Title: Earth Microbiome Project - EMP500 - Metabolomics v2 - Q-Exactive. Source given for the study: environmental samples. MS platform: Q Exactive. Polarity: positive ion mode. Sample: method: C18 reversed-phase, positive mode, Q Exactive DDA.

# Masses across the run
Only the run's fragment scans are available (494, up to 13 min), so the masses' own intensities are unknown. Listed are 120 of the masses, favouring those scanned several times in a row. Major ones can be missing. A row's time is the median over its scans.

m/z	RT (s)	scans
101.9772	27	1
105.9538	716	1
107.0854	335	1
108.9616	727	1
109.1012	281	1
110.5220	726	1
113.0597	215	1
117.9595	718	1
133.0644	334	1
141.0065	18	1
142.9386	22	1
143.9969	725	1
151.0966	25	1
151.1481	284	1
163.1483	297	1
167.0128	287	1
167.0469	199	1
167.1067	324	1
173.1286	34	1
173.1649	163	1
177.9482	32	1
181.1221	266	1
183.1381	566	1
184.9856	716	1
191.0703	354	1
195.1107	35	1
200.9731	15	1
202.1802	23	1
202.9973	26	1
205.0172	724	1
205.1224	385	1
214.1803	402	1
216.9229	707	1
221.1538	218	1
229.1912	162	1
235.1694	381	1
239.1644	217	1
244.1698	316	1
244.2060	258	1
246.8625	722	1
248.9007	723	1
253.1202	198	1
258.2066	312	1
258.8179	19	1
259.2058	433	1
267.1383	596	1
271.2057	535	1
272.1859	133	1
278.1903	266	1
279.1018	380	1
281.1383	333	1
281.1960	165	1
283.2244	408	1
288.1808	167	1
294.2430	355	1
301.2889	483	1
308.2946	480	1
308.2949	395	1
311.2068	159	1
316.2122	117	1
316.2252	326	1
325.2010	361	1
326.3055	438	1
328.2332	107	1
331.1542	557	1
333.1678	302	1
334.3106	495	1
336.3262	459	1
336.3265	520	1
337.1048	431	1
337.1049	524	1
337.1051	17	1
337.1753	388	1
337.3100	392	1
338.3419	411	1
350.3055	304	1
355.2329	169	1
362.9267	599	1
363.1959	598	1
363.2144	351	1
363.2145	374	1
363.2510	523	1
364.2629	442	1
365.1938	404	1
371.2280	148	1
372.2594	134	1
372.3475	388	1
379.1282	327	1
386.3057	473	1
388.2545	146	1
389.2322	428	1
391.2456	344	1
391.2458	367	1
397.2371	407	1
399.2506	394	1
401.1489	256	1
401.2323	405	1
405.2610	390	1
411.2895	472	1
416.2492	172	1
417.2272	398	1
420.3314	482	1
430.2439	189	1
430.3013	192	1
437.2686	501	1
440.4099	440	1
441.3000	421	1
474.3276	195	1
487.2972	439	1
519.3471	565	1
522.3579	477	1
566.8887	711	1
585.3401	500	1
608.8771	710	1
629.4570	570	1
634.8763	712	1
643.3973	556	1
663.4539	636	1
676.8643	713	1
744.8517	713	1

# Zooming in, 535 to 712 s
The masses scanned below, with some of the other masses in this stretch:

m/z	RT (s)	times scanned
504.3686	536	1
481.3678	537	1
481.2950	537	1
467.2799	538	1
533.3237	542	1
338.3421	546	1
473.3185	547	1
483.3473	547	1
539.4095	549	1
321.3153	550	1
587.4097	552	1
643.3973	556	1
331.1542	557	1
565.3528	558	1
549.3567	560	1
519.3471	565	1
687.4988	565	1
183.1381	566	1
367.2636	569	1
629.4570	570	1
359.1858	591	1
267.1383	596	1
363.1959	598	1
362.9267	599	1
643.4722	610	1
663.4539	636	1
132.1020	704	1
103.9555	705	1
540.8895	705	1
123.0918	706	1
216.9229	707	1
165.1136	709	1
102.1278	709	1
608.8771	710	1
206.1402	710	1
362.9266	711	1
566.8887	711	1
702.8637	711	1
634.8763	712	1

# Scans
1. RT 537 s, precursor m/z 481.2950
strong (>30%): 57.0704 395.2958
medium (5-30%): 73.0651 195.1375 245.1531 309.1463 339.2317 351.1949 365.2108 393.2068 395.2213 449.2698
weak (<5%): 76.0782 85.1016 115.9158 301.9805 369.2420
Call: Level 4: C30H41O5+.
Peak formulas, by exact mass:
- 449.2698 C29H37O4+ (loss of CH4O)
- 395.2958 C27H39O2+ (loss of C3H2O3)
- 395.2213 C25H31O4+ (loss of C5H10O)
- 393.2068 C25H29O4+ (loss of C5H12O)
- 369.2420 C24H33O3+
- 365.2108 C24H29O3+
- 351.1949 C23H27O3+
- 339.2317 C23H31O2+
- 245.1531 C16H21O2+
- 195.1375 C12H19O2+
- 85.1016 C6H13+
- 73.0651 C4H9O+
- 57.0704 C4H9+

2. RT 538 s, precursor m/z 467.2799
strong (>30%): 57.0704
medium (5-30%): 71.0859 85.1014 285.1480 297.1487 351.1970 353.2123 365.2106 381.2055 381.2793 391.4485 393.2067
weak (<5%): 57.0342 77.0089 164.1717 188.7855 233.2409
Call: Ion formula probably C29H39O5+.
Peak formulas, by exact mass:
- 393.2067 C25H29O4+ (loss of C4H10O)
- 381.2793 C26H37O2+ (loss of C3H2O3)
- 381.2055 C24H29O4+ (loss of C5H10O)
- 365.2106 C24H29O3+
- 353.2123 C23H29O3+
- 297.1487 C19H21O3+
- 285.1480 C18H21O3+
- 85.1014 C6H13+
- 71.0859 C5H11+
- 57.0704 C4H9+

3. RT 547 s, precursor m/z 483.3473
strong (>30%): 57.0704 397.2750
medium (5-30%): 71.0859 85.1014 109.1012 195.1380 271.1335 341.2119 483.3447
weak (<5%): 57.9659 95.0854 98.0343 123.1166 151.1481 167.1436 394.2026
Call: Ion formula C31H47O4+; adduct and structure open.
Peak formulas, by exact mass:
- 483.3447 precursor
- 397.2750 C26H37O3+ (loss of C5H10O)
- 341.2119 C22H29O3+
- 271.1335 C17H19O3+
- 195.1380 C12H19O2+
- 151.1481 C11H19+
- 109.1012 C8H13+
- 85.1014 C6H13+
- 71.0859 C5H11+
- 57.0704 C4H9+

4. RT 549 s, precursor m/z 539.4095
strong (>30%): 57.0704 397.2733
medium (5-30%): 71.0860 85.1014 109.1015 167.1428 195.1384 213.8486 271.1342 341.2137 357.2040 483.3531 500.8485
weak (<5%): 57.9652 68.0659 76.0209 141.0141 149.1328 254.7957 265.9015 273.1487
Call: Ion formula probably C35H55O4+.
Peak formulas, by exact mass:
- 397.2733 C26H37O3+
- 273.1487 C17H21O3+
- 195.1384 C12H19O2+
- 167.1428 C11H19O+
- 149.1328 C11H17+
- 109.1015 C8H13+
- 85.1014 C6H13+
- 71.0860 C5H11+
- 57.0704 C4H9+

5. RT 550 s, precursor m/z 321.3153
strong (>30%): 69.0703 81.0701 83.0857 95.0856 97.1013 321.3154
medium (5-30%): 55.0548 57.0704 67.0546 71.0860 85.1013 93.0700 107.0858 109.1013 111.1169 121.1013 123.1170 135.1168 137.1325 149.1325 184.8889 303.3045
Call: Ion formula C22H41O+; adduct and structure open.
Peak formulas, by exact mass:
- 321.3154 precursor
- 303.3045 C22H39+ (loss of H2O)
- 149.1325 C11H17+
- 137.1325 C10H17+
- 135.1168 C10H15+
- 123.1170 C9H15+
- 121.1013 C9H13+
- 111.1169 C8H15+
- 109.1013 C8H13+
- 107.0858 C8H11+
- 97.1013 C7H13+
- 95.0856 C7H11+
- 93.0700 C7H9+
- 85.1013 C6H13+
- 83.0857 C6H11+
- 81.0701 C6H9+
- 71.0860 C5H11+
- 69.0703 C5H9+
- 67.0546 C5H7+
- 57.0704 C4H9+
- 55.0548 C4H7+

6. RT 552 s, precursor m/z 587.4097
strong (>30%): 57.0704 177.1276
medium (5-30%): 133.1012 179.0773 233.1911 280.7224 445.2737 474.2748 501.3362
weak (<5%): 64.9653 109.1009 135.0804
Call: By mass alone: 133.1012 C10H13+, 57.0704 C4H9+.

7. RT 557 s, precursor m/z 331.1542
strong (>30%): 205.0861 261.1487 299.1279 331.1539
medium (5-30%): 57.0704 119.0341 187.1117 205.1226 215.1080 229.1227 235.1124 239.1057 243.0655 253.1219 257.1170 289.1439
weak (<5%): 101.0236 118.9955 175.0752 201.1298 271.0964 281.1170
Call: Ion formula C19H23O5+; adduct and structure open.
Peak formulas, by exact mass:
- 331.1539 precursor
- 299.1279 C18H19O4+ (loss of CH4O)
- 289.1439 C17H21O4+ (loss of C2H2O)
- 281.1170 C18H17O3+
- 261.1487 C16H21O3+ (loss of C3H2O2)
- 257.1170 C16H17O3+ (loss of C3H6O2)
- 253.1219 C17H17O2+ (loss of C2H6O3)
- 243.0655 C14H11O4+ (loss of C5H12O)
- 235.1124 C17H15O+
- 229.1227 C15H17O2+
- 205.1226 C13H17O2+
- 205.0861 C12H13O3+
- 187.1117 C13H15O+
- 175.0752 C11H11O2+
- 119.0341 C4H7O4+
- 57.0704 C4H9+

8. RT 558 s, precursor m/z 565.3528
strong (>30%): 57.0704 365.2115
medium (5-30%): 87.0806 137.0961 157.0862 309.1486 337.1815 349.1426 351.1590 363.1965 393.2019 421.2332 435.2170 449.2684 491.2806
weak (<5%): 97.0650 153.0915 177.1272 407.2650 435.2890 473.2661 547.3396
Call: Ion formula probably C35H49O6+.
Peak formulas, by exact mass:
- 491.2806 C31H39O5+ (loss of C4H10O)
- 449.2684 C29H37O4+
- 435.2890 C29H39O3+
- 435.2170 C27H31O5+
- 365.2115 C24H29O3+
- 363.1965 C24H27O3+
- 351.1590 C22H23O4+
- 349.1426 C22H21O4+
- 309.1486 C20H21O3+
- 177.1272 C12H17O+
- 157.0862 C8H13O3+
- 153.0915 C9H13O2+
- 137.0961 C9H13O+
- 87.0806 C5H11O+
- 57.0704 C4H9+

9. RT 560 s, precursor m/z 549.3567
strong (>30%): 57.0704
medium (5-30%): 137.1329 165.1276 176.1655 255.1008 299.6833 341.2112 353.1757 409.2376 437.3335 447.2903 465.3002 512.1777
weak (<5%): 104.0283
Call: By mass alone: 165.1276 C11H17O+, 137.1329 C10H17+.

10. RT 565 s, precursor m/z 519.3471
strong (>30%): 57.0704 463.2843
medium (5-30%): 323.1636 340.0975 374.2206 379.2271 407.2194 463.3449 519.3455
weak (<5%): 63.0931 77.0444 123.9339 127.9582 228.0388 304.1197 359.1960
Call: Ion formula probably C34H47O4+.
Peak formulas, by exact mass:
- 519.3455 precursor
- 463.2843 C30H39O4+ (loss of C4H8)
- 379.2271 C25H31O3+
- 323.1636 C21H23O3+
- 57.0704 C4H9+

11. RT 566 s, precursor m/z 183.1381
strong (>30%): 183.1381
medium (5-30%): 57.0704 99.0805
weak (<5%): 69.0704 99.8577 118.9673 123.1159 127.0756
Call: Ion formula C11H19O2+; adduct and structure open.
Peak formulas, by exact mass:
- 183.1381 precursor
- 127.0756 C7H11O2+ (loss of C4H8)
- 99.0805 C6H11O+ (loss of C5H8O)
- 57.0704 C4H9+

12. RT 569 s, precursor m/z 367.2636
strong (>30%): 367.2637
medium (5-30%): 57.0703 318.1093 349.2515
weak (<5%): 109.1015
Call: Ion formula C25H35O2+; adduct and structure open.

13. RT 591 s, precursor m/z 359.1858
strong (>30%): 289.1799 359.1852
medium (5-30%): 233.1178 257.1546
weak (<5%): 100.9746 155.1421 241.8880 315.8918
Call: Ion formula probably C21H27O5+.
Peak formulas, by exact mass:
- 359.1852 precursor
- 289.1799 C18H25O3+ (loss of C3H2O2)
- 257.1546 C17H21O2+
- 233.1178 C14H17O3+

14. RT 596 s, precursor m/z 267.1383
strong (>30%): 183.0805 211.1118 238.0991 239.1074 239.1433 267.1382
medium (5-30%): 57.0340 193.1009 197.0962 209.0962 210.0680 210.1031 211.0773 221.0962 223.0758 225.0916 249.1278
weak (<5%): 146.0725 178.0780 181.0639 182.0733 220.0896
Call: Ion formula C18H19O2+; adduct and structure open.
Peak formulas, by exact mass:
- 267.1382 precursor
- 249.1278 C18H17O+ (loss of H2O)
- 239.1433 C17H19O+ (loss of CO)
- 239.1074 C16H15O2+ (loss of C2H4)
- 238.0991 C16H14O2+•
- 225.0916 C15H13O2+ (loss of C3H6)
- 223.0758 C15H11O2+ (loss of C3H8)
- 221.0962 C16H13O+ (loss of C2H6O)
- 211.1118 C15H15O+ (loss of C3H4O)
- 210.1031 C15H14O+•
- 210.0680 C14H10O2+•
- 209.0962 C15H13O+ (loss of C3H6O)
- 197.0962 C14H13O+ (loss of C4H6O)
- 193.1009 C15H13+ (loss of C3H6O2)
- 183.0805 C13H11O+ (loss of C5H8O)
- 181.0639 C13H9O+ (loss of C5H10O)
- 57.0340 C3H5O+

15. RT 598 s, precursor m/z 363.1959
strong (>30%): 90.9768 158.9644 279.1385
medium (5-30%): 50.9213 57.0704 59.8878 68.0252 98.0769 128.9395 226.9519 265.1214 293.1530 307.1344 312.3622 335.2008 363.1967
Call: Precursor loses CO to 335.2008. By mass alone: 57.0704 C4H9+.

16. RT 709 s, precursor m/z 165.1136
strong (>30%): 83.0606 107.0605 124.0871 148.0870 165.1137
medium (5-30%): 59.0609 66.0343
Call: Ion formula C8H13N4+; adduct and structure open.
Peak formulas, by exact mass:
- 165.1137 precursor
- 148.0870 C8H10N3+ (loss of NH3)
- 124.0871 C6H10N3+ (loss of C2H3N)
- 107.0605 C6H7N2+ (loss of C2H6N2)
- 83.0606 C4H7N2+ (loss of C4H6N2)
- 66.0343 C4H4N+ (loss of C4H9N3)
- 59.0609 C2H7N2+

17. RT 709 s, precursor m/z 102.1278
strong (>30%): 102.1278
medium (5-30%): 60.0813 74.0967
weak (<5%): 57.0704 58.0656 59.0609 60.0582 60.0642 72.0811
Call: Ion formula C6H16N+; adduct and structure open. Likely class: Organonitrogen compounds.
Peak formulas, by exact mass:
- 102.1278 precursor
- 74.0967 C4H12N+ (loss of C2H4)
- 72.0811 C4H10N+ (loss of C2H6)
- 60.0813 C3H10N+ (loss of C3H6)
- 58.0656 C3H8N+ (loss of C3H8)
- 57.0704 C4H9+ (loss of C2H7N)

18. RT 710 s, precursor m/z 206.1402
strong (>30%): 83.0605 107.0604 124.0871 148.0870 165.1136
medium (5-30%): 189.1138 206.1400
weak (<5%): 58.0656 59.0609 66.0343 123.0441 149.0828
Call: Ion formula C10H16N5+; adduct and structure open.
Peak formulas, by exact mass:
- 206.1400 precursor
- 189.1138 C10H13N4+ (loss of NH3)
- 165.1136 C8H13N4+ (loss of C2H3N)
- 148.0870 C8H10N3+ (loss of C2H6N2)
- 124.0871 C6H10N3+ (loss of C4H6N2)
- 107.0604 C6H7N2+ (loss of C4H9N3)
- 83.0605 C4H7N2+
- 58.0656 C3H8N+

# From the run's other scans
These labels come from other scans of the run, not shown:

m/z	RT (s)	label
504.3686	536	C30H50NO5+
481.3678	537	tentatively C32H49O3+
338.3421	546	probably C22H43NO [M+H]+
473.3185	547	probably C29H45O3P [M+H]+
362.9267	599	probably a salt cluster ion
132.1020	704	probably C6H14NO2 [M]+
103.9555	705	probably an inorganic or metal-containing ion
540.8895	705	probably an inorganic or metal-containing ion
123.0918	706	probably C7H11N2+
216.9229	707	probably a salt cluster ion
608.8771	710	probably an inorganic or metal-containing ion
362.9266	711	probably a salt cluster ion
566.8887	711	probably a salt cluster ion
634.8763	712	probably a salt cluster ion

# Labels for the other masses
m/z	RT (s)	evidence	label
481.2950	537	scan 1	C30H41O5+
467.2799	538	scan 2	tentatively C29H39O5+
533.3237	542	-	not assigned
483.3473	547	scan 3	C31H47O4+
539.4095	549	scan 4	tentatively C35H55O4+
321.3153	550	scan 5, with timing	probably [M+H-NH3]+ of the molecule that gives 338.3421 (C22H43NO)
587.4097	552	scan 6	not assigned
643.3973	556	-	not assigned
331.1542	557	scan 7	C19H23O5+
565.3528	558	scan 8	tentatively C35H49O6+
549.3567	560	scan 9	not assigned
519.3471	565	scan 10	tentatively C34H47O4+
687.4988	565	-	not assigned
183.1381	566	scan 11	C11H19O2+
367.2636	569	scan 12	probably C25H35O2+
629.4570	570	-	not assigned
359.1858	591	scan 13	tentatively C21H27O5+
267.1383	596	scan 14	C18H19O2+
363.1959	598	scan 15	not assigned
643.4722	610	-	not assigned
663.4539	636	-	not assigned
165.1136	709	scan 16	C8H13N4+
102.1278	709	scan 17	C6H16N+
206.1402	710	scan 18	C10H16N5+
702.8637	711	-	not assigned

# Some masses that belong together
- At 546 s, 2 masses probably come from one molecule, C22H43NO: 338.3421 [M+H]+ and 321.3153 [M+H-NH3]+.